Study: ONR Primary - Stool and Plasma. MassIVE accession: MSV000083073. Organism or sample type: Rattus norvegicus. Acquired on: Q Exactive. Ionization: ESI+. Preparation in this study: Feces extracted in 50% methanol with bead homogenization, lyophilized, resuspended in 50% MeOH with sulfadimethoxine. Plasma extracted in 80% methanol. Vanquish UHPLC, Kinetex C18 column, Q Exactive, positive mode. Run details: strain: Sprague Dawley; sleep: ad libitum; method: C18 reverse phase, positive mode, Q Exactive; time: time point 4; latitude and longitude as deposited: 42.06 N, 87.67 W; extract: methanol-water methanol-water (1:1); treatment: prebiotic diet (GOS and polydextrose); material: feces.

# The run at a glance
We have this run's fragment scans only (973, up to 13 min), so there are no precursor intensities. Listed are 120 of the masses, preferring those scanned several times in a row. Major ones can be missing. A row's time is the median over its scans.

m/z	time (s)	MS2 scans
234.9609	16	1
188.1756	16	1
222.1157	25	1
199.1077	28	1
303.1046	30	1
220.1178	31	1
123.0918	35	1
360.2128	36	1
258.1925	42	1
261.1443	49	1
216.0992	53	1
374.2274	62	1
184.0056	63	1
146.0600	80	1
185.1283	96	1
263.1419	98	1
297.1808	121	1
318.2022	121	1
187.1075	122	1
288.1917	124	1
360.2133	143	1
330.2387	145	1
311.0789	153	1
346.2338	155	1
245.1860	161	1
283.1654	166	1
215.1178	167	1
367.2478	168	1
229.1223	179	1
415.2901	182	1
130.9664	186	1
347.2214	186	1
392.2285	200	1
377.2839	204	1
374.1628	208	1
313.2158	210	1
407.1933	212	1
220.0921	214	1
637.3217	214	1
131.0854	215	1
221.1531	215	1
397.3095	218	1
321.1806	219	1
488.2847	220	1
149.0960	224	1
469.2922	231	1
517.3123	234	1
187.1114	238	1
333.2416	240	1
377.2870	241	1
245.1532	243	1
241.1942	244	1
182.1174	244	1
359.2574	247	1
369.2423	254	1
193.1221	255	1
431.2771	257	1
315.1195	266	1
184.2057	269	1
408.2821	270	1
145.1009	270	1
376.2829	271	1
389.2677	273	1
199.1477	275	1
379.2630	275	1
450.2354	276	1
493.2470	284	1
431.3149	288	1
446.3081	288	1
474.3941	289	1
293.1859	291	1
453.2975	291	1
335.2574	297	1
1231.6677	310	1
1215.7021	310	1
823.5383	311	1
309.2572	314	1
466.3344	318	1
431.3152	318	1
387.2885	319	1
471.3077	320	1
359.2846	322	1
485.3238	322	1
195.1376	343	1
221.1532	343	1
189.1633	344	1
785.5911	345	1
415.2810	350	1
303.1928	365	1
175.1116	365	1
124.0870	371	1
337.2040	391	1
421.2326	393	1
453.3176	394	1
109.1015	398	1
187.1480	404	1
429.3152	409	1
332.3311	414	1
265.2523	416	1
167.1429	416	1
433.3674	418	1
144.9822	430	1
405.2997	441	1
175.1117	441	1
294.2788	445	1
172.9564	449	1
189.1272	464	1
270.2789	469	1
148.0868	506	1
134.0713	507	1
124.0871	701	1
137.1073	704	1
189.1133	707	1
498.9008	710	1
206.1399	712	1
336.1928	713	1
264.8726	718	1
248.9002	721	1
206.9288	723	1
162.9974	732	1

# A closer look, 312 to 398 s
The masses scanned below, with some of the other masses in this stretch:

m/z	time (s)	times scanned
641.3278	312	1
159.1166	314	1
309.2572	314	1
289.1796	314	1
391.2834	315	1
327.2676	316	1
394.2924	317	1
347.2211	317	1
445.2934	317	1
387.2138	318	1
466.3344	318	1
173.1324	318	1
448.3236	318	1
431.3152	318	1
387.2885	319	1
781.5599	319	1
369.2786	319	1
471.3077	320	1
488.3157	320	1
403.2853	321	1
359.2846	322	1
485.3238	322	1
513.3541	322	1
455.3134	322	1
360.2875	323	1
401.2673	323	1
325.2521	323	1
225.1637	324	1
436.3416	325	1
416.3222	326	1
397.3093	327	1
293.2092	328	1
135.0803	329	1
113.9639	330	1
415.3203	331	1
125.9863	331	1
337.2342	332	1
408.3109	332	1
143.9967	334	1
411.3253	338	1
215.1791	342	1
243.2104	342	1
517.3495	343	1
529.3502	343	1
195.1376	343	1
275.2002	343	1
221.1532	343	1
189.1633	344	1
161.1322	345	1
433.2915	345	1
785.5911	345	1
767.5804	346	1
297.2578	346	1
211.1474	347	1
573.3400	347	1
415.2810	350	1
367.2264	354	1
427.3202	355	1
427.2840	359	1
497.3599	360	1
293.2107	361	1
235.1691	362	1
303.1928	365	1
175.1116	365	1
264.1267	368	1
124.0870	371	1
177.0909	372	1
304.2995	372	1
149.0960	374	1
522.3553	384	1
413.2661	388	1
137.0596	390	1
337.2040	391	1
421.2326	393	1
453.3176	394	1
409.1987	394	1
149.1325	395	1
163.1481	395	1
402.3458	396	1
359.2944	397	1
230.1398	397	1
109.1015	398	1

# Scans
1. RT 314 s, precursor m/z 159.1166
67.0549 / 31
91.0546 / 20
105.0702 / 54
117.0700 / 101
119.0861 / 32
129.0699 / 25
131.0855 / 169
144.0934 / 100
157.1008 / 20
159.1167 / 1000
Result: Ion formula C12H15+; adduct and structure open. (p = 1.00).
Fragment ions: 67.0549 C5H7+ loss of C7H8; 91.0546 C7H7+ loss of C5H8; 105.0702 C8H9+ loss of C4H6; 117.0700 C9H9+ loss of C3H6; 119.0861 C9H11+ loss of C3H4; 129.0699 C10H9+ loss of C2H6; 131.0855 C10H11+ loss of C2H4; 144.0934 C11H12+•; 159.1167 precursor

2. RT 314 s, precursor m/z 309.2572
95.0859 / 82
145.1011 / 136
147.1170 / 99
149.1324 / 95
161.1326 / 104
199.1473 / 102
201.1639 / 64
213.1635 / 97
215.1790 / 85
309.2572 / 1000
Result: Ion formula C23H33+; adduct and structure open. This ion alone may not settle the call. (p = 0.98).
Fragment ions: 95.0859 C7H11+; 145.1011 C11H13+; 147.1170 C11H15+; 149.1324 C11H17+; 161.1326 C12H17+; 199.1473 C15H19+; 201.1639 C15H21+; 213.1635 C16H21+ loss of C7H12; 215.1790 C16H23+ loss of C7H10; 309.2572 precursor

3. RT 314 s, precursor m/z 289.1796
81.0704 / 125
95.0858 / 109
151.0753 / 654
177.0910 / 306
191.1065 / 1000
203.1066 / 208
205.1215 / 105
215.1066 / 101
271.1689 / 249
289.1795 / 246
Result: Ion formula C18H25O3+; adduct and structure open. (p = 0.99).
Fragment ions: 81.0704 C6H9+; 95.0858 C7H11+; 151.0753 C9H11O2+; 177.0910 C11H13O2+; 191.1065 C12H15O2+ loss of C6H10O; 203.1066 C13H15O2+ loss of C5H10O; 205.1215 C13H17O2+ loss of C5H8O; 215.1066 C14H15O2+ loss of C4H10O; 271.1689 C18H23O2+ loss of H2O; 289.1795 precursor

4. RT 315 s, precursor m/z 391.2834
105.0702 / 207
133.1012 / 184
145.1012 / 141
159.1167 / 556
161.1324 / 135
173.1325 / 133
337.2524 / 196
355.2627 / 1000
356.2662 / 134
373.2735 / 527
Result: C24H39O4+; most likely C24H38O4 as [M+H]+. No structure assigned. (p = 0.81). Class: Steroids and steroid derivatives.
Fragment ions: 105.0702 C8H9+; 133.1012 C10H13+; 145.1012 C11H13+; 159.1167 C12H15+; 161.1324 C12H17+; 173.1325 C13H17+; 337.2524 C24H33O+ loss of 3 H2O; 355.2627 C24H35O2+ loss of 2 H2O; 373.2735 C24H37O3+ loss of H2O
Structure candidates for C24H38O4 [M+H]+, most likely first: CC(CCC(=O)O)C1CCC2C3CC(=O)C4CC(O)CCC4(C)C3CCC12C, p=0.09; 3beta,7beta-Dihydroxychol-5-en-24-oic Acid, CC(CCC(=O)O)C1CCC2C3C(O)C=C4CC(O)CCC4(C)C3CCC12C, p=0.05; not listed, p=0.86

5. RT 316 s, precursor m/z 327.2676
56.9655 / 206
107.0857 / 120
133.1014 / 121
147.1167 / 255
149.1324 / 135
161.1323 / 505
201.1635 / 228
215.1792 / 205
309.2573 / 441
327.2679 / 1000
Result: Ion formula C23H35O+; adduct and structure open. (p = 1.00). Class: Steroids and steroid derivatives.
Fragment ions: 107.0857 C8H11+; 133.1014 C10H13+; 147.1167 C11H15+; 149.1324 C11H17+; 161.1323 C12H17+; 201.1635 C15H21+; 215.1792 C16H23+; 309.2573 C23H33+ loss of H2O; 327.2679 precursor
Structure candidates for C23H34O [M+H]+, most likely first: C=C1C=CCC23CCC4C(CCC5CC(O)CCC54C)C2CCC13, p=0.07; C#CC(C)C1CCC2C3CC=C4CC(O)CCC4(C)C3CCC12C, p=0.06; CC1CC(O)CC2CCC3=C4CCC5CCCCC5C4=CCC3C12, p=0.03; not listed, p=0.84

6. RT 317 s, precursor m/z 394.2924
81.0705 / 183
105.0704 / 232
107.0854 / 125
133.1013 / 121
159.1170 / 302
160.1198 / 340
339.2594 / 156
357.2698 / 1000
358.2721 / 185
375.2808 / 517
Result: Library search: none. Formula: undetermined. Fragments with one fitting formula: 159.1170 C12H15+, 133.1013 C10H13+, 107.0854 C8H11+, 105.0704 C8H9+, 81.0705 C6H9+.

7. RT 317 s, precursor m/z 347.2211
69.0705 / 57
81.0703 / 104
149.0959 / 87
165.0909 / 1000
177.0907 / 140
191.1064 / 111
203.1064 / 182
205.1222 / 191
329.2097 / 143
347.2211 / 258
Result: Ion formula C21H31O4+; adduct and structure open. (p = 1.00).
Fragment ions: 69.0705 C5H9+; 81.0703 C6H9+; 149.0959 C10H13O+; 165.0909 C10H13O2+; 177.0907 C11H13O2+; 191.1064 C12H15O2+; 203.1064 C13H15O2+; 205.1222 C13H17O2+; 347.2211 precursor

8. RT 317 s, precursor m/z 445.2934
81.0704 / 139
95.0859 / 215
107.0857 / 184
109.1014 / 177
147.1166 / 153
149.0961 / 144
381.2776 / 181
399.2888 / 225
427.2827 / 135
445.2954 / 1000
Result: Ion formula C27H41O5+; adduct and structure open. A better scan would help confirm this. (p = 0.90).
Fragment ions: 81.0704 C6H9+; 95.0859 C7H11+; 107.0857 C8H11+; 109.1014 C8H13+; 147.1166 C11H15+; 149.0961 C10H13O+; 381.2776 C26H37O2+ loss of CH2O2 + H2O; 399.2888 C26H39O3+ loss of CH2O2; 427.2827 C27H39O4+ loss of H2O; 445.2954 precursor

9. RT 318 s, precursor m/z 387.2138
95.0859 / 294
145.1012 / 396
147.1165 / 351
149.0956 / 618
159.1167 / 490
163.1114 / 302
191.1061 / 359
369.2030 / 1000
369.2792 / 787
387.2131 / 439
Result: C21H32NaO5+; most likely C21H32O5 as [M+Na]+. No structure assigned. (p = 0.94).
Fragment ions: 95.0859 C7H11+; 145.1012 C11H13+; 147.1165 C11H15+; 149.0956 C10H13O+; 159.1167 C12H15+; 163.1114 C11H15O+; 191.1061 C12H15O2+; 369.2030 C21H30NaO4+ loss of H2O; 387.2131 precursor
Structure candidates for C21H32O5 [M+Na]+, most likely first: Tetrahydrocortisone, CC12CCC(O)CC1CCC1C2C(=O)CC2(C)C1CCC2(O)C(=O)CO, p=0.38; Tetrahydroaldosterone, CC12CCC(O)CC1CCC1C2C2CC3(C(O)O2)C(C(=O)CO)CCC13, p=0.10; Insignin A, CC(=O)C1COC(O)C2(O)C3CC=C4CC(O)CCC4(C)C3CCC12C, p=0.04; not listed, p=0.48

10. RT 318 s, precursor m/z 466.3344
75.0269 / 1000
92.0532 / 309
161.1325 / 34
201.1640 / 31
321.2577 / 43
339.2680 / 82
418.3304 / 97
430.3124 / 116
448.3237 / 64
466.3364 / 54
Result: Tentatively CSCCNC(=O)CCC(C)C1CCC2C3CCC4CC(O)CCC4(C)C3CC(O)C12C or a related isomer (C27H47NO3S, [M+H]+). (p = 0.52). Class: Steroids and steroid derivatives.
Fragment ions: 75.0269 C3H7S+; 92.0532 C3H10NS+; 321.2577 C24H33+; 339.2680 C24H35O+; 418.3304 C26H44NO3+ loss of CH4S; 430.3124 C27H44NOS+ loss of 2 H2O; 448.3237 C27H46NO2S+ loss of H2O; 466.3364 precursor
Structure candidates for C27H47NO3S [M+H]+, most likely first: CSCCNC(=O)CCC(C)C1CCC2C3CCC4CC(O)CCC4(C)C3CC(O)C12C, p=0.32; CSCCNC(=O)CCC(C)C1CCC2C3C(O)CC4CC(O)CCC4(C)C3CCC12C, p=0.19; not listed, p=0.49

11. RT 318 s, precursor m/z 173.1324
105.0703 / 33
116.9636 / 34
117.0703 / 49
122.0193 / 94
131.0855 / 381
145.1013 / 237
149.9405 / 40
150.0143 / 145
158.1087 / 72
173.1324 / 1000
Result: Ion formula C13H17+; adduct and structure open. (p = 1.00).
Fragment ions: 105.0703 C8H9+ loss of C5H8; 117.0703 C9H9+ loss of C4H8; 131.0855 C10H11+ loss of C3H6; 145.1013 C11H13+ loss of C2H4; 158.1087 C12H14+•; 173.1324 precursor
Structure candidates, most likely first: 4,6,7-trimethyl-1,2,3,4-tetrahydronaphthalen-1-ol, Cc1cc2c(cc1C)C(O)CCC2C as [M+H-H2O]+, p=0.05; 2,2,4,7-tetramethyl-1,3-dihydroinden-1-ol, Cc1ccc(C)c2c1CC(C)(C)C2O as [M+H-H2O]+, p=0.04; 1,1,6-Trimethyl-1,2-dihydronaphthalene, Cc1ccc2c(c1)C=CCC2(C)C as [M+H]+, p=0.03; not listed, p=0.88

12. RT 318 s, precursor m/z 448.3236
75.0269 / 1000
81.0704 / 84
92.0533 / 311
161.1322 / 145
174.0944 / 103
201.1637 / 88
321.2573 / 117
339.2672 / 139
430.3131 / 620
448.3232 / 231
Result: Comes out with scan 10, and the two masses fit one molecule, C27H47NO3S, as [M+H]+ there and [M+H-H2O]+ here. The ion is then C27H46NO2S+.
Fragment ions: 75.0269 C3H7S+; 81.0704 C6H9+; 92.0533 C3H10NS+; 161.1322 C12H17+; 174.0944 C8H16NOS+; 201.1637 C15H21+; 321.2573 C24H33+; 339.2672 C24H35O+; 430.3131 C27H44NOS+ loss of H2O; 448.3232 precursor

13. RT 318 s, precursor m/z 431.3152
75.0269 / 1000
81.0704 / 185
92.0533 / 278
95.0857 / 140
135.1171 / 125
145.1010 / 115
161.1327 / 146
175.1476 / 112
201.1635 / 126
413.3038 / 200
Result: Tentative composition C27H43O4+. (p = 0.78).
Fragment ions: 81.0704 C6H9+; 95.0857 C7H11+; 135.1171 C10H15+; 145.1010 C11H13+; 161.1327 C12H17+; 175.1476 C13H19+; 201.1635 C15H21+; 413.3038 C27H41O3+ loss of H2O
Structure candidates for C27H46O6 [M+H-2H2O]+, most likely first: CC(CCC(=O)OCC(O)CO)C1CCC2C3C(O)CC4CC(O)CCC4(C)C3CCC12C (in silico), p=0.06; CC(CCC(=O)OCC(O)CO)C1CCC2C3CC(O)C4CC(O)CCC4(C)C3CCC12C (in silico), p=0.04; not listed, p=0.90

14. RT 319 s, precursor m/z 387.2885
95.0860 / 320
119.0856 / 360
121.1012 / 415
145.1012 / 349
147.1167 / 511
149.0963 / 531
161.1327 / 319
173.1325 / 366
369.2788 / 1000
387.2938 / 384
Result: Ion formula C25H39O3+; adduct and structure open. (p = 0.98). Class: Steroids and steroid derivatives.
Fragment ions: 95.0860 C7H11+; 119.0856 C9H11+; 121.1012 C9H13+; 145.1012 C11H13+; 147.1167 C11H15+; 149.0963 C10H13O+; 161.1327 C12H17+; 173.1325 C13H17+; 369.2788 C25H37O2+ loss of H2O; 387.2938 precursor

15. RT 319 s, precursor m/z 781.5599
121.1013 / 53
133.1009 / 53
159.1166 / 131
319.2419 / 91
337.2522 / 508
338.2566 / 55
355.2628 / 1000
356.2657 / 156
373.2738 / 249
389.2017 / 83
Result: Elutes with scan 4, and the two masses fit one molecule, C24H38O4, as [M+H]+ there and [2M+H]+ here. The ion is then C48H77O8+.
Fragment ions: 121.1013 C9H13+; 133.1009 C10H13+; 159.1166 C12H15+; 319.2419 C24H31+; 337.2522 C24H33O+; 355.2628 C24H35O2+; 373.2738 C24H37O3+

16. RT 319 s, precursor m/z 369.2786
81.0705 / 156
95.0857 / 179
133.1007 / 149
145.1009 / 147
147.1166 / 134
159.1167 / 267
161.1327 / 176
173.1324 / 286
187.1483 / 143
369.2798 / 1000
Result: Ion formula C25H37O2+; adduct and structure open. (p = 0.99). Class: Steroids and steroid derivatives.
Fragment ions: 81.0705 C6H9+; 95.0857 C7H11+; 133.1007 C10H13+; 145.1009 C11H13+; 147.1166 C11H15+; 159.1167 C12H15+; 161.1327 C12H17+; 173.1324 C13H17+; 187.1483 C14H19+; 369.2798 precursor

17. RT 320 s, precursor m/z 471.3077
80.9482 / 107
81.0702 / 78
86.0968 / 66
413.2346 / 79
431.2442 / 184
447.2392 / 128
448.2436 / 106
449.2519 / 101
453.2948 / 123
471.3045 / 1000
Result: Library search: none. Formula: undetermined. Fragments with one fitting formula: 86.0968 C5H12N+, 81.0702 C6H9+. Often a marker: 86.0968 (leucine or isoleucine immonium); isomers are possible.

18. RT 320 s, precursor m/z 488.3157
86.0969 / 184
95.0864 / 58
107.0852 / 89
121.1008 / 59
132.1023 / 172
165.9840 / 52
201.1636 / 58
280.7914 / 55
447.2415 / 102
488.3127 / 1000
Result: Appears at about the same time as scan 10, and the two masses fit one molecule, C27H47NO3S, as [M+H]+ there and [M+Na]+ here. Without that clue: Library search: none. Formula: undetermined. Fragments with one fitting formula: 132.1023 C6H14NO2+, 121.1008 C9H13+, 107.0852 C8H11+, 86.0969 C5H12N+. Often a marker: 86.0969 (leucine or isoleucine immonium); isomers are possible.

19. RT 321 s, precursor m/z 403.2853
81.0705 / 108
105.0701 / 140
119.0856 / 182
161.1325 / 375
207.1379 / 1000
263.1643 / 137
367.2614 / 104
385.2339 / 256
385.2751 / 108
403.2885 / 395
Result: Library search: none. Ranked ion formulas (unconfirmed): C25H39O4+, score 0.79. If C25H39O4+: assigned ions: 385.2751 C25H37O3+, 263.1643 C16H23O3+, 207.1379 C13H19O2+, 161.1325 C12H17+, 119.0856 C9H11+, 105.0701 C8H9+, 81.0705 C6H9+. Neutral losses: H2O to 385.2751.

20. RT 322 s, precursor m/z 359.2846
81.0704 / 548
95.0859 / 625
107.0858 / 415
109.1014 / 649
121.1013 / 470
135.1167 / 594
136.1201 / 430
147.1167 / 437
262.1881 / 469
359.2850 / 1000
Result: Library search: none. Formula: undetermined. Fragments with one fitting formula: 147.1167 C11H15+, 135.1167 C10H15+, 121.1013 C9H13+, 109.1014 C8H13+, 107.0858 C8H11+, 95.0859 C7H11+, 81.0704 C6H9+.

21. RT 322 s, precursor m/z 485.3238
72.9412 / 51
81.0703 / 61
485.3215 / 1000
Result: Tentative composition C28H46NaO5+. This ion alone may not settle the call. (p = 0.58).
Fragment ions: 81.0703 C6H9+; 485.3215 precursor

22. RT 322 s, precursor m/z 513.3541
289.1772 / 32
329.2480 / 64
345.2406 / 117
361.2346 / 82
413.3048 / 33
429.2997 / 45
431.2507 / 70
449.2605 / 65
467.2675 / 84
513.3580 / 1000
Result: C30H50NaO5+; most likely C30H50O5 as [M+Na]+. No structure assigned. A better scan would help confirm this. (p = 0.74).
Fragment ions: 289.1772 C16H26NaO3+; 329.2480 C22H33O2+; 345.2406 C20H34NaO3+; 361.2346 C20H34NaO4+; 513.3580 precursor
Structure candidates for C30H50O5 [M+Na]+, most likely first: Cycloastragenol, CC(C)(O)C1CCC(C)(C2C(O)CC3(C)C4CC(O)C5C(C)(C)C(O)CCC56CC46CCC23C)O1, p=0.18; Fasciculol H, CC(CCC(O)C(C)(C)O)C1CCC2(C)C3=C(CC(=O)C12C)C1(C)CC(O)C(O)C(C)(C)C1CC3, p=0.04; not listed, p=0.78

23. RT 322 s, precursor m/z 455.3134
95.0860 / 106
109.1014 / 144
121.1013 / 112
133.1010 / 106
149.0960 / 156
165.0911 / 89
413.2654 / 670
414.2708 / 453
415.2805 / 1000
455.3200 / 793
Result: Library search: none. Formula: undetermined. Fragments with one fitting formula: 149.0960 C10H13O+, 133.1010 C10H13+, 121.1013 C9H13+, 109.1014 C8H13+, 95.0860 C7H11+.

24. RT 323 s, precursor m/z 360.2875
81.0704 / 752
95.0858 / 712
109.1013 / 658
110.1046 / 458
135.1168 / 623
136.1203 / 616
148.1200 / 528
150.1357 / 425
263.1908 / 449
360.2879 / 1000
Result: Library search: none. Formula: undetermined. Fragments with one fitting formula: 135.1168 C10H15+, 109.1013 C8H13+, 95.0858 C7H11+, 81.0704 C6H9+.

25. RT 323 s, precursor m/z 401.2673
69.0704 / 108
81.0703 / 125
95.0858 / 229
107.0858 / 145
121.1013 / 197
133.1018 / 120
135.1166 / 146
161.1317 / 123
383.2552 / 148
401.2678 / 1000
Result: Tentative composition C25H37O4+. (p = 0.75).
Fragment ions: 69.0704 C5H9+; 81.0703 C6H9+; 95.0858 C7H11+; 107.0858 C8H11+; 121.1013 C9H13+; 133.1018 C10H13+; 135.1166 C10H15+; 161.1317 C12H17+; 401.2678 precursor

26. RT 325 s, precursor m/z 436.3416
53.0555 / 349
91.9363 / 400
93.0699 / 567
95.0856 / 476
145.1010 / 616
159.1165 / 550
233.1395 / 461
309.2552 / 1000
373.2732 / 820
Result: Ion formula C26H46NO4+; adduct and structure open. (p = 0.97). Class: Steroids and steroid derivatives.
Fragment ions: 93.0699 C7H9+; 95.0856 C7H11+; 145.1010 C11H13+; 159.1165 C12H15+; 373.2732 C24H37O3+

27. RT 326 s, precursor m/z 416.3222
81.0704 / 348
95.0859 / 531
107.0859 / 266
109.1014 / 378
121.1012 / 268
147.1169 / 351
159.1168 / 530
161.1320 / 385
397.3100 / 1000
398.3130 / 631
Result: Tentative composition C27H43O3+. What was isolated is the M+1 isotope of that ion. (p = 0.86)

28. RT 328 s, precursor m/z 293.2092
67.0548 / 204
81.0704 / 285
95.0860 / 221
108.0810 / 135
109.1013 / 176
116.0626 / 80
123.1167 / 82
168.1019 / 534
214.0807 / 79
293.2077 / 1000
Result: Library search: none. Formula: undetermined. Fragments with one fitting formula: 123.1167 C9H15+, 109.1013 C8H13+, 95.0860 C7H11+, 81.0704 C6H9+, 67.0548 C5H7+.

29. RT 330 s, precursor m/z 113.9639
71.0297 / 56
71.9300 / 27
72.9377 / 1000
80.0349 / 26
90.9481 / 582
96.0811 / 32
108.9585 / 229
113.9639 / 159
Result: Likely iron adduct ion: FeC2H4NO+. (p = 0.97)

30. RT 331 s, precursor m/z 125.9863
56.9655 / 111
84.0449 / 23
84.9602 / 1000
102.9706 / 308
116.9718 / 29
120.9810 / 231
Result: Likely calcium adduct ion: CaC3H4NO2+. (p = 0.65)

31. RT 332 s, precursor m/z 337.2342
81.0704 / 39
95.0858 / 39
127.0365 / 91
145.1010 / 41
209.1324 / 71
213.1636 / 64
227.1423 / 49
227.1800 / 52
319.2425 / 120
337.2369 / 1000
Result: Tentative composition C20H33O4+.

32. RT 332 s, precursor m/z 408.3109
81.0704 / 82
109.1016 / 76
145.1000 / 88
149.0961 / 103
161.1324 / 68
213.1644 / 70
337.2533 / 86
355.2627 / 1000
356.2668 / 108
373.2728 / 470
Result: C24H42NO4+; most likely C24H38O4 as [M+NH4]+. No structure assigned. (p = 0.95). Class: Steroids and steroid derivatives.
Fragment ions: 81.0704 C6H9+; 109.1016 C8H13+; 149.0961 C10H13O+; 161.1324 C12H17+; 213.1644 C16H21+; 337.2533 C24H33O+; 355.2627 C24H35O2+ loss of 2 H2O + NH3; 373.2728 C24H37O3+ loss of H2O + NH3

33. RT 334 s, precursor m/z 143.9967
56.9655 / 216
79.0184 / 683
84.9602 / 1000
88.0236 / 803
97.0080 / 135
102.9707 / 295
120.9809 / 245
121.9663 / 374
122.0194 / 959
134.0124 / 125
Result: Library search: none. Formula: undetermined. Fragments with one fitting formula: 79.0184 C5H3O+.

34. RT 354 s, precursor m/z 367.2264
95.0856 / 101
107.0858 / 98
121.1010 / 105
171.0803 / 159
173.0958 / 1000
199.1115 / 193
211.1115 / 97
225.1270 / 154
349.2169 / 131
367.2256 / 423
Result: Ion formula C24H31O3+; adduct and structure open. (p = 1.00). Class: Steroids and steroid derivatives.
Fragment ions: 95.0856 C7H11+; 107.0858 C8H11+; 121.1010 C9H13+; 171.0803 C12H11O+; 173.0958 C12H13O+; 199.1115 C14H15O+; 211.1115 C15H15O+; 225.1270 C16H17O+; 349.2169 C24H29O2+ loss of H2O; 367.2256 precursor

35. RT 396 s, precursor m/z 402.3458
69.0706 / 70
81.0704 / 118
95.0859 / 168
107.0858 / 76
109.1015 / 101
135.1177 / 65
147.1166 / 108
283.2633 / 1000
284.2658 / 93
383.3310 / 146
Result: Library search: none. Ranked ion formulas (unconfirmed): C25H44N3O+, score 0.68. The first would be C25H43N3O as [M+H]+. If C25H44N3O+: assigned ions: 147.1166 C11H15+, 135.1177 C10H15+, 109.1015 C8H13+, 107.0858 C8H11+, 95.0859 C7H11+, 81.0704 C6H9+, 69.0706 C5H9+.

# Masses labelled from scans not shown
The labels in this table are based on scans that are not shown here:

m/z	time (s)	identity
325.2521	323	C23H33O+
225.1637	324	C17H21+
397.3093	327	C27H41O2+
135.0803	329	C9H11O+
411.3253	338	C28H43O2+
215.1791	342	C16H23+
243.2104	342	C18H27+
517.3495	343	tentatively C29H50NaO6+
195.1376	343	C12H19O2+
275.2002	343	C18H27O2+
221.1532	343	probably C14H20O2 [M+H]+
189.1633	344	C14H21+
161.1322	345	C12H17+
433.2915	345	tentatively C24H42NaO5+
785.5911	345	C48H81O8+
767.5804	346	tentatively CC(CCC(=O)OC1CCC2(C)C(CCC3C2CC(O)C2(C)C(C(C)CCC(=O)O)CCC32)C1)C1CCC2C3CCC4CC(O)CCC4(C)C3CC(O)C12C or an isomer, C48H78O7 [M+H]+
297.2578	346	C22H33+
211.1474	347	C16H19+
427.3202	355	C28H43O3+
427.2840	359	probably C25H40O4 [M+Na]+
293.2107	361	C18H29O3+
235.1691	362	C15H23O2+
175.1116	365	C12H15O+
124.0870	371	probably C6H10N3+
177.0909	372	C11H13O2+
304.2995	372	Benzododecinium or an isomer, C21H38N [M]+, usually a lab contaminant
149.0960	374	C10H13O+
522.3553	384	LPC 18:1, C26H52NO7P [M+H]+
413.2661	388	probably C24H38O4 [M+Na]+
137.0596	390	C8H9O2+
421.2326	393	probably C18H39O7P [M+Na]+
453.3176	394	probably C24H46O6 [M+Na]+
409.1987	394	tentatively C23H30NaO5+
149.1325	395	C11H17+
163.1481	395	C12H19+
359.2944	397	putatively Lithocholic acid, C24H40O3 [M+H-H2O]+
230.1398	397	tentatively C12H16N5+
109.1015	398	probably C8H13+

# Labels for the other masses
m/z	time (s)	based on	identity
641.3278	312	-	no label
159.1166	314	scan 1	C12H15+
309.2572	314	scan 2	probably C23H33+
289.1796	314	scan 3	C18H25O3+
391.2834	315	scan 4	probably C24H38O4 [M+H]+
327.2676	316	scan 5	C23H35O+
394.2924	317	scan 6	no label
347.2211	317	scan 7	C21H31O4+
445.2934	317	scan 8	probably C27H41O5+
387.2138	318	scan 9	probably C21H32O5 [M+Na]+
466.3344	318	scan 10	tentatively CSCCNC(=O)CCC(C)C1CCC2C3CCC4CC(O)CCC4(C)C3CC(O)C12C or an isomer, C27H47NO3S [M+H]+
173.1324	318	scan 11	C13H17+
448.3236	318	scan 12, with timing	probably [M+H-H2O]+ of the molecule that gives 466.3344 (C27H47NO3S)
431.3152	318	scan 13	tentatively C27H43O4+
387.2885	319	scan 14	C25H39O3+
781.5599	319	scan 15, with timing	probably [2M+H]+ of the molecule that gives 391.2834 (C24H38O4)
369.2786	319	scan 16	C25H37O2+
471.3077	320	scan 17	no label
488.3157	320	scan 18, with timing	probably [M+Na]+ of the molecule that gives 466.3344 (C27H47NO3S)
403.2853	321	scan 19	no label
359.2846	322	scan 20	no label
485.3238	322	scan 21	tentatively C28H46NaO5+
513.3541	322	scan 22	probably C30H50O5 [M+Na]+
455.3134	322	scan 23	no label
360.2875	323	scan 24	no label
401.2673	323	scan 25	tentatively C25H37O4+
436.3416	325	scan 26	C26H46NO4+
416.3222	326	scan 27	perhaps an isotope peak of C27H43O3+
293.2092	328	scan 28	no label
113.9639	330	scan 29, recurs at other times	probably an iron adduct ion (perhaps background, or a peak's tail)
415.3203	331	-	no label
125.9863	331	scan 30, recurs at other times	probably a calcium adduct ion (perhaps background, or a peak's tail)
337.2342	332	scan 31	tentatively C20H33O4+
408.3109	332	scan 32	probably C24H38O4 [M+NH4]+
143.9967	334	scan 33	no label
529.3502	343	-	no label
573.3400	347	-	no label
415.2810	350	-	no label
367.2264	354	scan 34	C24H31O3+
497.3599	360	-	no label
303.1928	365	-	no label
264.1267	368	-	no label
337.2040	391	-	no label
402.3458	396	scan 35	no label

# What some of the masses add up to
- At 315 s, 2 masses probably come from one molecule, C24H38O4: 391.2834 [M+H]+ and 781.5599 [2M+H]+.
- At 318 s, 3 masses probably come from one molecule, tentatively CSCCNC(=O)CCC(C)C1CCC2C3CCC4CC(O)CCC4(C)C3CC(O)C12C or an isomer (C27H47NO3S): 466.3344 [M+H]+, 488.3157 [M+Na]+ and 448.3236 [M+H-H2O]+.